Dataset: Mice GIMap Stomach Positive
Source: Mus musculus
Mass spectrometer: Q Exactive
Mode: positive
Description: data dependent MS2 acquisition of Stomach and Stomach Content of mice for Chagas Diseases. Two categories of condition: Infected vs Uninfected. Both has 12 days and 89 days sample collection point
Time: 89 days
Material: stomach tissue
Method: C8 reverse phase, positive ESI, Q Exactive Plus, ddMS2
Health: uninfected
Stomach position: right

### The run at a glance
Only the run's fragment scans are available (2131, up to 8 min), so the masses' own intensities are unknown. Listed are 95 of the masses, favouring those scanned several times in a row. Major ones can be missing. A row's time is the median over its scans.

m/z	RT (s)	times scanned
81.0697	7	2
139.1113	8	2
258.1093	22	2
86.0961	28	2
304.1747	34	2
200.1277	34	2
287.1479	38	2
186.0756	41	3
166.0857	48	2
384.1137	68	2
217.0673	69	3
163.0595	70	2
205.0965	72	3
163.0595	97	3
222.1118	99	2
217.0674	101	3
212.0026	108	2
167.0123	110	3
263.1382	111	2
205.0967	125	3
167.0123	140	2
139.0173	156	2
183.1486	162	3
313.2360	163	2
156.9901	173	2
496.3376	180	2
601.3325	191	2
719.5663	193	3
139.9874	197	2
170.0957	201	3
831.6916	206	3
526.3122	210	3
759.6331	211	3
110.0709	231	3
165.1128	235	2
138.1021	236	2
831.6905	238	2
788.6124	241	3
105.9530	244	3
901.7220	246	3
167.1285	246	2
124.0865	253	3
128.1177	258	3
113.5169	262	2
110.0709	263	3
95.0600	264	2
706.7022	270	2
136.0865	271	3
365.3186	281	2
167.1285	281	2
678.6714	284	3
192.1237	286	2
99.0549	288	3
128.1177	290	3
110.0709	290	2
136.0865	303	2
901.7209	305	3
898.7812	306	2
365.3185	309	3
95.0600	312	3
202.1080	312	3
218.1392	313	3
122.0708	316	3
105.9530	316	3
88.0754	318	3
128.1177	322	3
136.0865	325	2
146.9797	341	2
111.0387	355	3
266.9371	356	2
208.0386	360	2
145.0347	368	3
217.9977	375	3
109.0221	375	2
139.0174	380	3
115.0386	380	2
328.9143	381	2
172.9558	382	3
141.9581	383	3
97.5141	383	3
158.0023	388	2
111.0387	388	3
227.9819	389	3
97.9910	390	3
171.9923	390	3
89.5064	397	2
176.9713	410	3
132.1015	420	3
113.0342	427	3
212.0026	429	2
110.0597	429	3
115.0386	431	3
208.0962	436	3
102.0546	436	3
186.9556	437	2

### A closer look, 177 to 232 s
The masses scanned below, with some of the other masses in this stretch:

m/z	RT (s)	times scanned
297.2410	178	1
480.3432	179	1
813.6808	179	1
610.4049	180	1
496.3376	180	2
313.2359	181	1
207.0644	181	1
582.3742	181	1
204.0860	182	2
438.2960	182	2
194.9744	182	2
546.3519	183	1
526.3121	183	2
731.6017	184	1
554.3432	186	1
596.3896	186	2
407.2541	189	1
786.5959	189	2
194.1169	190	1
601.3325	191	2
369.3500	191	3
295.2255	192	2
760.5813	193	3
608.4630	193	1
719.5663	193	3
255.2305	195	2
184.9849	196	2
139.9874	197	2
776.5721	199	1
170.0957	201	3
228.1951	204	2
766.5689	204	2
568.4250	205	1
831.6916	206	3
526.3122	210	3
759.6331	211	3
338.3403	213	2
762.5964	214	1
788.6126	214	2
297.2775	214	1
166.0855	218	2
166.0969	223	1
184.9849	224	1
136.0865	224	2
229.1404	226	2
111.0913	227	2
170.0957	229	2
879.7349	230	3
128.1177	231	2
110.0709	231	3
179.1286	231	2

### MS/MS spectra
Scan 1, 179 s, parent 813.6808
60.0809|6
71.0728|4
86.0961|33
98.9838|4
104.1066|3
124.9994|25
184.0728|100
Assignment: sphingomyelin; SM 42:2;O2; C47H93N2O6P; [M+H]+.
Annotated peaks: m/z 60.0809 C3H10N+ | m/z 86.0961 C5H12N+ | m/z 98.9838 H4O4P+ | m/z 124.9994 C2H6O4P+ | m/z 184.0728 C5H15NO4P+

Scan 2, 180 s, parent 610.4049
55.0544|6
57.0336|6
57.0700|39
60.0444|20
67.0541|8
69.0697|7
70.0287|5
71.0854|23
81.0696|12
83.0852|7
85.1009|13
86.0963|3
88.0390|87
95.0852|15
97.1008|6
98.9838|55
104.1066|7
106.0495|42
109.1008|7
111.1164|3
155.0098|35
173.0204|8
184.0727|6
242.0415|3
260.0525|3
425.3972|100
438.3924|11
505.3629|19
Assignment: [M+H]+ of LPS 24:0, C30H60NO9P. Estimated probability 0.95.
Annotated peaks: m/z 55.0544 C4H7+ | m/z 57.0336 C3H5O+ | m/z 57.0700 C4H9+ | m/z 60.0444 C2H6NO+ | m/z 67.0541 C5H7+ | m/z 69.0697 C5H9+ | m/z 70.0287 C3H4NO+ | m/z 71.0854 C5H11+ | m/z 81.0696 C6H9+ | m/z 83.0852 C6H11+ | m/z 85.1009 C6H13+ | m/z 88.0390 C3H6NO2+ | m/z 95.0852 C7H11+ | m/z 97.1008 C7H13+ | m/z 98.9838 H4O4P+ | m/z 104.1066 C5H14NO+ | m/z 106.0495 C3H8NO3+ | m/z 109.1008 C8H13+ | m/z 155.0098 C3H8O5P+ | m/z 173.0204 C3H10O6P+ | m/z 184.0727 C5H15NO4P+ | m/z 425.3972 C27H53O3+ | m/z 438.3924 C27H52NO3+ | m/z 505.3629 C27H54O6P+

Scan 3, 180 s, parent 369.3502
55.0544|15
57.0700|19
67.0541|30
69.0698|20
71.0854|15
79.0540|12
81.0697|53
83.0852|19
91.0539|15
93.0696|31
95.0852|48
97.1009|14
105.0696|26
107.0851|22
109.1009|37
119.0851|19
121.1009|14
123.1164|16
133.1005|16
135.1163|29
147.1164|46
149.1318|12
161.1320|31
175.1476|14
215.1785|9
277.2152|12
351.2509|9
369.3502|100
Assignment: Composition C27H45+; not identified further. Estimated probability 1.00.
Annotated peaks: m/z 55.0544 C4H7+ | m/z 57.0700 C4H9+ | m/z 67.0541 C5H7+ | m/z 69.0698 C5H9+ | m/z 71.0854 C5H11+ | m/z 79.0540 C6H7+ | m/z 81.0697 C6H9+ | m/z 83.0852 C6H11+ | m/z 91.0539 C7H7+ | m/z 93.0696 C7H9+ | m/z 95.0852 C7H11+ | m/z 97.1009 C7H13+ | m/z 105.0696 C8H9+ | m/z 107.0851 C8H11+ | m/z 109.1009 C8H13+ | m/z 119.0851 C9H11+ | m/z 121.1009 C9H13+ | m/z 123.1164 C9H15+ | m/z 133.1005 C10H13+ | m/z 135.1163 C10H15+ | m/z 147.1164 C11H15+ | m/z 149.1318 C11H17+ | m/z 161.1320 C12H17+ | m/z 175.1476 C13H19+ | m/z 215.1785 C16H23+ | m/z 369.3502 precursor

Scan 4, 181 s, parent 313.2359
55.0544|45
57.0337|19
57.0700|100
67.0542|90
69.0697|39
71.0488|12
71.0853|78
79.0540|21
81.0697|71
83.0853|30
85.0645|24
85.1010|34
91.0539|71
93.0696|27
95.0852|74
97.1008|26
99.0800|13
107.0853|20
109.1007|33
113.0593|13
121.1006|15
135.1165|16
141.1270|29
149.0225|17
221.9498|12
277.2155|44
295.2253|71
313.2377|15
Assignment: Level 3: related to the [M+H-2H2O]+ ion of 8-hydroxy-8-(3-octyloxiran-2-yl)octanoic acid, CCCCCCCCC1OC1C(O)CCCCCCC(=O)O, with +H2O2 (+34.0055 Da). That gives C18H33O4+. Reads as two hydroxyls across a double bond. The formula is firmer than the structure.
Annotated peaks: m/z 55.0544 C4H7+ | m/z 57.0700 C4H9+ | m/z 67.0542 C5H7+ | m/z 69.0697 C5H9+ | m/z 71.0853 C5H11+ | m/z 79.0540 C6H7+ | m/z 81.0697 C6H9+ | m/z 83.0853 C6H11+ | m/z 85.0645 C5H9O+ | m/z 85.1010 C6H13+ | m/z 91.0539 C7H7+ | m/z 93.0696 C7H9+ | m/z 95.0852 C7H11+ | m/z 97.1008 C7H13+ | m/z 107.0853 C8H11+ | m/z 109.1007 C8H13+ | m/z 113.0593 C6H9O2+ | m/z 121.1006 C9H13+ | m/z 135.1165 C10H15+ | m/z 141.1270 C9H17O+ | m/z 277.2155 C18H29O2+ loss of 2 H2O | m/z 295.2253 C18H31O3+ loss of H2O | m/z 313.2377 precursor

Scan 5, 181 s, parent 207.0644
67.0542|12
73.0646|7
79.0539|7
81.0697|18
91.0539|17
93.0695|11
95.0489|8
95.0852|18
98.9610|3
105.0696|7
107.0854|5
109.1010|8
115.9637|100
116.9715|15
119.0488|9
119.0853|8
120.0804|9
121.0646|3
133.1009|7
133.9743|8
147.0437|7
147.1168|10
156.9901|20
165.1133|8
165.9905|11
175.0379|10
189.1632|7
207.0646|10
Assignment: Ion formula probably C11H11O4+. Much of the strong signal is not assigned to this ion.

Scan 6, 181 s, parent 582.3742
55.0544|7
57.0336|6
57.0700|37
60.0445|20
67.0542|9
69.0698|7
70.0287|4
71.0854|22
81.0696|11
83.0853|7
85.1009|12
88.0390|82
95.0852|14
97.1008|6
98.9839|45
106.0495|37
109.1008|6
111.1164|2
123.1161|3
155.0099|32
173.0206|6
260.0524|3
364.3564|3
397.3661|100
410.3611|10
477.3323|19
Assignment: [M+H]+ of LPS 22:0, C28H56NO9P. Estimated probability 0.95.
Annotated peaks: m/z 55.0544 C4H7+ | m/z 57.0336 C3H5O+ | m/z 57.0700 C4H9+ | m/z 60.0445 C2H6NO+ | m/z 67.0542 C5H7+ | m/z 69.0698 C5H9+ | m/z 71.0854 C5H11+ | m/z 81.0696 C6H9+ | m/z 83.0853 C6H11+ | m/z 85.1009 C6H13+ | m/z 88.0390 C3H6NO2+ | m/z 95.0852 C7H11+ | m/z 97.1008 C7H13+ | m/z 98.9839 H4O4P+ | m/z 106.0495 C3H8NO3+ | m/z 109.1008 C8H13+ | m/z 155.0099 C3H8O5P+ | m/z 173.0206 C3H10O6P+ | m/z 397.3661 C25H49O3+ | m/z 410.3611 C25H48NO3+ | m/z 477.3323 C25H50O6P+

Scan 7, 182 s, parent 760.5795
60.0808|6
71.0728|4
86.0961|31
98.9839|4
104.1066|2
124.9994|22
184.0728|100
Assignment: phosphatidylcholine; PC 34:1; C42H82NO8P; [M+H]+. Only the total of carbons and double bonds is known.
Annotated peaks: m/z 60.0808 C3H10N+ | m/z 86.0961 C5H12N+ | m/z 124.9994 C2H6O4P+ | m/z 184.0728 C5H15NO4P+

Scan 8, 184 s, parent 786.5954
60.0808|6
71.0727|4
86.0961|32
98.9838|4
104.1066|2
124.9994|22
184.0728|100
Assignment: Fragments are those of a phosphatidylcholine. Mass fits PC 36:2, C44H84NO8P, as [M+H]+.
Annotated peaks: m/z 60.0808 C3H10N+ | m/z 86.0961 C5H12N+ | m/z 98.9838 H4O4P+ | m/z 124.9994 C2H6O4P+ | m/z 184.0728 C5H15NO4P+

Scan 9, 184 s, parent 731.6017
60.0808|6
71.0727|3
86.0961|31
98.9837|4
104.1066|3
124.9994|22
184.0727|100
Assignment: Fragments are those of a sphingomyelin. Mass fits SM 36:1;O2, C41H83N2O6P, as [M+H]+. Only the total of carbons and double bonds is known.
Annotated peaks: m/z 60.0808 C3H10N+ | m/z 86.0961 C5H12N+ | m/z 124.9994 C2H6O4P+ | m/z 184.0727 C5H15NO4P+

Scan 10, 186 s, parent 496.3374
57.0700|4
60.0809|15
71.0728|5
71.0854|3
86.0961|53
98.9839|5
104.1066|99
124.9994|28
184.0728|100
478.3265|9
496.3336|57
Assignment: Lipid: LPC 16:0 (C24H50NO7P, [M+H]+). The spectrum gives chain length, not branching or attachment site.
Annotated peaks: m/z 60.0809 C3H10N+ | m/z 86.0961 C5H12N+ | m/z 98.9839 H4O4P+ | m/z 104.1066 C5H14NO+ | m/z 124.9994 C2H6O4P+ | m/z 184.0728 C5H15NO4P+ | m/z 478.3265 C24H49NO6P+ loss of H2O | m/z 496.3336 precursor

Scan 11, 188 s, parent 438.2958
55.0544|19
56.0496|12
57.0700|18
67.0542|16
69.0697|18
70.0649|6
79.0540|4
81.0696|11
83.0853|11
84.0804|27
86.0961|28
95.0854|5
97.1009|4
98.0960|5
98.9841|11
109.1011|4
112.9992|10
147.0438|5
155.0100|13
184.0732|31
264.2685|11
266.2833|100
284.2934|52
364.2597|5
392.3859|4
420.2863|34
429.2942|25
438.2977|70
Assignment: C21H45NO6P+; most likely C21H44NO6P as [M+H]+. No structure assigned. Estimated probability 0.94.
Annotated peaks: m/z 55.0544 C4H7+ | m/z 56.0496 C3H6N+ | m/z 57.0700 C4H9+ | m/z 67.0542 C5H7+ | m/z 69.0697 C5H9+ | m/z 70.0649 C4H8N+ | m/z 79.0540 C6H7+ | m/z 81.0696 C6H9+ | m/z 83.0853 C6H11+ | m/z 84.0804 C5H10N+ | m/z 86.0961 C5H12N+ | m/z 95.0854 C7H11+ | m/z 97.1009 C7H13+ | m/z 98.0960 C6H12N+ | m/z 98.9841 H4O4P+ | m/z 112.9992 CH6O4P+ | m/z 147.0438 C9H7O2+ | m/z 155.0100 C3H8O5P+ | m/z 184.0732 C5H15NO4P+ | m/z 264.2685 C18H34N+ | m/z 266.2833 C18H36N+ | m/z 284.2934 C18H38NO+ | m/z 364.2597 C18H39NO4P+ loss of C3H6O2 | m/z 420.2863 C21H43NO5P+ loss of H2O | m/z 438.2977 precursor
Chance of each structure for C21H44NO6P [M+H]+: CCCCCCCCCCCCCCC=CNCCOP(=O)(O)OCC(O)CO (in silico), p=0.06 | CCCCCCCCCCCCCCC=COCC(CO)OP(=O)(O)OCCN, p=0.05 | none of these, p=0.89

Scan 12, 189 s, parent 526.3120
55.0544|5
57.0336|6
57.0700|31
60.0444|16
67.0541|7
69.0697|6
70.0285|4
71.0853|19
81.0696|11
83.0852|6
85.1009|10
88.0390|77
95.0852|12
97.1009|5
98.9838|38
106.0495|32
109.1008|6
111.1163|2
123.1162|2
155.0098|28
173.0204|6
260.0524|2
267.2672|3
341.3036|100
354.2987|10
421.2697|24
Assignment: [M+H]+ of LPS 18:0, C24H48NO9P. Estimated probability 0.95.
Annotated peaks: m/z 55.0544 C4H7+ | m/z 57.0336 C3H5O+ | m/z 57.0700 C4H9+ | m/z 60.0444 C2H6NO+ | m/z 67.0541 C5H7+ | m/z 69.0697 C5H9+ | m/z 71.0853 C5H11+ | m/z 81.0696 C6H9+ | m/z 83.0852 C6H11+ | m/z 85.1009 C6H13+ | m/z 88.0390 C3H6NO2+ | m/z 95.0852 C7H11+ | m/z 97.1009 C7H13+ | m/z 98.9838 H4O4P+ | m/z 106.0495 C3H8NO3+ | m/z 109.1008 C8H13+ | m/z 155.0098 C3H8O5P+ | m/z 173.0204 C3H10O6P+ | m/z 341.3036 C21H41O3+ | m/z 354.2987 C21H40NO3+ | m/z 421.2697 C21H42O6P+

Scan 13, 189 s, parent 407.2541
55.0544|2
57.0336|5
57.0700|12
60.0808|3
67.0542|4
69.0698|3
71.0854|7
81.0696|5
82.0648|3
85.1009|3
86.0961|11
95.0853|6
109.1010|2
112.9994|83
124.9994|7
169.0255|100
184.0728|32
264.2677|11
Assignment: By mass alone: 95.0853 C7H11+, 86.0961 C5H12N+, 81.0696 C6H9+, 71.0854 C5H11+, 57.0700 C4H9+.

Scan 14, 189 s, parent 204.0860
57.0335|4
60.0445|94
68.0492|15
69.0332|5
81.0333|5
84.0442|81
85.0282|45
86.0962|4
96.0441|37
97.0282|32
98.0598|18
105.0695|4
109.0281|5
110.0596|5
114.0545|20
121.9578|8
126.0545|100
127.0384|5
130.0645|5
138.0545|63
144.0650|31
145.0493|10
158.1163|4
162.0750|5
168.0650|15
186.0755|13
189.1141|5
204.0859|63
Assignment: Composition C8H14NO5+; not identified further. Estimated probability 1.00.
Annotated peaks: m/z 60.0445 C2H6NO+ | m/z 68.0492 C4H6N+ | m/z 69.0332 C4H5O+ | m/z 81.0333 C5H5O+ | m/z 84.0442 C4H6NO+ | m/z 85.0282 C4H5O2+ | m/z 96.0441 C5H6NO+ | m/z 97.0282 C5H5O2+ | m/z 98.0598 C5H8NO+ | m/z 109.0281 C6H5O2+ | m/z 110.0596 C6H8NO+ loss of C2H6O4 | m/z 114.0545 C5H8NO2+ loss of C3H6O3 | m/z 126.0545 C6H8NO2+ loss of C2H6O3 | m/z 127.0384 C6H7O3+ loss of C2H7NO2 | m/z 138.0545 C7H8NO2+ | m/z 144.0650 C6H10NO3+ loss of C2H4O2 | m/z 145.0493 C6H9O4+ loss of C2H5NO | m/z 162.0750 C6H12NO4+ loss of C2H2O | m/z 168.0650 C8H10NO3+ loss of 2 H2O | m/z 186.0755 C8H12NO4+ loss of H2O | m/z 204.0859 precursor

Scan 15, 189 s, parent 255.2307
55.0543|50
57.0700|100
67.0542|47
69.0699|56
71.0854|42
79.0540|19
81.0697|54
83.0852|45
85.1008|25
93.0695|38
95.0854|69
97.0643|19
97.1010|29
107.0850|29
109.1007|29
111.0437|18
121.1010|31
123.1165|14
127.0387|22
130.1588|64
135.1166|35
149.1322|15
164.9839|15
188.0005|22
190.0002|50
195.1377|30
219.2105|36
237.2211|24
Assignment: Composition C16H31O2+; not identified further. Estimated probability 1.00.
Annotated peaks: m/z 55.0543 C4H7+ | m/z 57.0700 C4H9+ | m/z 67.0542 C5H7+ | m/z 69.0699 C5H9+ | m/z 71.0854 C5H11+ | m/z 79.0540 C6H7+ | m/z 81.0697 C6H9+ | m/z 83.0852 C6H11+ | m/z 85.1008 C6H13+ | m/z 93.0695 C7H9+ | m/z 95.0854 C7H11+ | m/z 97.0643 C6H9O+ | m/z 97.1010 C7H13+ | m/z 107.0850 C8H11+ | m/z 109.1007 C8H13+ | m/z 121.1010 C9H13+ | m/z 123.1165 C9H15+ | m/z 135.1166 C10H15+ | m/z 219.2105 C16H27+ loss of 2 H2O | m/z 237.2211 C16H29O+ loss of H2O

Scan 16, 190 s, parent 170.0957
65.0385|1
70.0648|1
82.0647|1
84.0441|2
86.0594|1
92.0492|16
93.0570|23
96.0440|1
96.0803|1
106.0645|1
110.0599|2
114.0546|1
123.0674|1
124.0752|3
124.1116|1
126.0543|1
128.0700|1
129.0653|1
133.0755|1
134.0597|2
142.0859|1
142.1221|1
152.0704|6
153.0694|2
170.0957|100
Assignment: Composition C12H12N+; not identified further. Estimated probability 1.00. Class: Benzene and substituted derivatives.
Annotated peaks: m/z 65.0385 C5H5+ | m/z 82.0647 C5H8N+ loss of C7H4 | m/z 92.0492 C6H6N+ loss of C6H6 | m/z 93.0570 C6H7N+• | m/z 153.0694 C12H9+ loss of NH3 | m/z 170.0957 precursor

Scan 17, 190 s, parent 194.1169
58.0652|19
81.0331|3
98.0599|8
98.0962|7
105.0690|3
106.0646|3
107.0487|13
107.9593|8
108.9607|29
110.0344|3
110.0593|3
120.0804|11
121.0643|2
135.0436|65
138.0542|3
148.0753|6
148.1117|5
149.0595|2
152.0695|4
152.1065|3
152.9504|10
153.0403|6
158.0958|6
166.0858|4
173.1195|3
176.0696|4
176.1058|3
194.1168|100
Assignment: Composition C11H16NO2+; not identified further. Estimated probability 1.00.
Annotated peaks: m/z 58.0652 C3H8N+ | m/z 81.0331 C5H5O+ | m/z 98.0599 C5H8NO+ loss of C6H8O | m/z 98.0962 C6H12N+ loss of C5H4O2 | m/z 105.0690 C8H9+ loss of C3H7NO2 | m/z 106.0646 C7H8N+ loss of C4H8O2 | m/z 107.0487 C7H7O+ loss of C4H9NO | m/z 110.0593 C6H8NO+ loss of C5H8O | m/z 120.0804 C8H10N+ loss of C3H6O2 | m/z 135.0436 C8H7O2+ loss of C3H9N | m/z 138.0542 C7H8NO2+ loss of C4H8 | m/z 148.0753 C9H10NO+ loss of C2H6O | m/z 148.1117 C10H14N+ loss of CH2O2 | m/z 152.0695 C8H10NO2+ loss of C3H6 | m/z 152.1065 C9H14NO+ loss of C2H2O | m/z 158.0958 C11H12N+ loss of 2 H2O | m/z 166.0858 C9H12NO2+ loss of C2H4 | m/z 194.1168 precursor

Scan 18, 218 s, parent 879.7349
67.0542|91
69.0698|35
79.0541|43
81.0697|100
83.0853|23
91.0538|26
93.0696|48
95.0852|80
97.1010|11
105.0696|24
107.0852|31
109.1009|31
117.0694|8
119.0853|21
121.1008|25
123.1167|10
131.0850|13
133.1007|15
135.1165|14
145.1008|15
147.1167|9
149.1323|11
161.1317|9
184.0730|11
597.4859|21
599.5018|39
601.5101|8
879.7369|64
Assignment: C55H100NaO6+; most likely C55H100O6 as [M+Na]+. No structure assigned. A better scan would help confirm this. Estimated probability 0.83.
Annotated peaks: m/z 67.0542 C5H7+ | m/z 69.0698 C5H9+ | m/z 79.0541 C6H7+ | m/z 81.0697 C6H9+ | m/z 83.0853 C6H11+ | m/z 91.0538 C7H7+ | m/z 93.0696 C7H9+ | m/z 95.0852 C7H11+ | m/z 97.1010 C7H13+ | m/z 105.0696 C8H9+ | m/z 107.0852 C8H11+ | m/z 109.1009 C8H13+ | m/z 117.0694 C9H9+ | m/z 119.0853 C9H11+ | m/z 121.1008 C9H13+ | m/z 123.1167 C9H15+ | m/z 131.0850 C10H11+ | m/z 133.1007 C10H13+ | m/z 135.1165 C10H15+ | m/z 145.1008 C11H13+ | m/z 147.1167 C11H15+ | m/z 149.1323 C11H17+ | m/z 161.1317 C12H17+ | m/z 597.4859 C39H65O4+ | m/z 599.5018 C39H67O4+ | m/z 879.7369 precursor

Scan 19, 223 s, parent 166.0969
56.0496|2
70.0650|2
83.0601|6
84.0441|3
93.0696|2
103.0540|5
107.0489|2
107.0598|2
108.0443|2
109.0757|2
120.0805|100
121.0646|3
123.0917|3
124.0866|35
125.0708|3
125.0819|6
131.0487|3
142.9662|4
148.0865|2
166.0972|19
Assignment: C8H12N3O+; most likely C8H11N3O as [M+H]+. No structure assigned.

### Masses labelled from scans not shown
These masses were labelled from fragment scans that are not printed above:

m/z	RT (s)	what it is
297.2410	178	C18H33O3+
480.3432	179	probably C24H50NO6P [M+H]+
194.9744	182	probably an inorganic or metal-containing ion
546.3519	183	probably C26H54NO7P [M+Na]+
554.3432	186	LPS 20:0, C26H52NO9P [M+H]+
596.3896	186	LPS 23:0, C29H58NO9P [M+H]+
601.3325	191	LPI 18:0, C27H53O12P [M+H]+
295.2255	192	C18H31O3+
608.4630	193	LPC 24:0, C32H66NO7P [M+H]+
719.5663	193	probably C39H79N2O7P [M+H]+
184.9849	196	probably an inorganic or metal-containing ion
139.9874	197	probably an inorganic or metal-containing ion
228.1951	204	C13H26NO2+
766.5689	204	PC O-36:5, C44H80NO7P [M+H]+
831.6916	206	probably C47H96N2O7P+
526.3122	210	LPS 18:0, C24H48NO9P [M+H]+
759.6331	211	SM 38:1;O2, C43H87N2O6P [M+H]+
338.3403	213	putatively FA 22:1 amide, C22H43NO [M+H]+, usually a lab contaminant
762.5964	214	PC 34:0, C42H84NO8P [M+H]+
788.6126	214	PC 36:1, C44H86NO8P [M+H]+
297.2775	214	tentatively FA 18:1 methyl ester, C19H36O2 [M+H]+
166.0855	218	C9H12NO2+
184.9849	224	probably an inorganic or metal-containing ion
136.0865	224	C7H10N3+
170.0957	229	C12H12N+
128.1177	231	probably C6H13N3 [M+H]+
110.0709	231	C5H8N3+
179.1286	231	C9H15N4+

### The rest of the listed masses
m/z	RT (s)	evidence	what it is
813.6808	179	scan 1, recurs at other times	SM 42:2;O2, C47H93N2O6P [M+H]+ (perhaps background, or a peak's tail)
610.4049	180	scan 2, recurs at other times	LPS 24:0, C30H60NO9P [M+H]+ (perhaps background, or a peak's tail)
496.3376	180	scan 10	LPC 16:0, C24H50NO7P [M+H]+
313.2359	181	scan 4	C18H33O4+
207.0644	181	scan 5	tentatively C11H11O4+ (the spectrum may be mixed)
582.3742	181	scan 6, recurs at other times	LPS 22:0, C28H56NO9P [M+H]+ (perhaps background, or a peak's tail)
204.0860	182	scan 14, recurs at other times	C8H14NO5+ (perhaps background, or a peak's tail)
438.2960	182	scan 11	probably C21H44NO6P [M+H]+
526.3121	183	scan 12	LPS 18:0, C24H48NO9P [M+H]+
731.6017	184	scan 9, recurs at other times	SM 36:1;O2, C41H83N2O6P [M+H]+ (perhaps background, or a peak's tail)
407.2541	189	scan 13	unlabelled
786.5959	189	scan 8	PC 36:2, C44H84NO8P [M+H]+
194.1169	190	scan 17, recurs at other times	C11H16NO2+ (perhaps background, or a peak's tail)
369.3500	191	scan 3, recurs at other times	C27H45+ (perhaps background, or a peak's tail)
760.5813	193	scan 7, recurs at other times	PC 34:1, C42H82NO8P [M+H]+ (perhaps background, or a peak's tail)
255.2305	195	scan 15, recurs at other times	C16H31O2+ (perhaps background, or a peak's tail)
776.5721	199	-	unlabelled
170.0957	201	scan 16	C12H12N+
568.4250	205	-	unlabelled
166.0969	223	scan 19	probably C8H11N3O [M+H]+
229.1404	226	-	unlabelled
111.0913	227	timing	probably [M+H-NH3]+ of the molecule that gives 128.1177 (C6H13N3)
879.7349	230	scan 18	probably C55H100O6 [M+Na]+

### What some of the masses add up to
- At 231 s, 2 masses probably come from one molecule, C6H13N3: 128.1177 [M+H]+ and 111.0913 [M+H-NH3]+.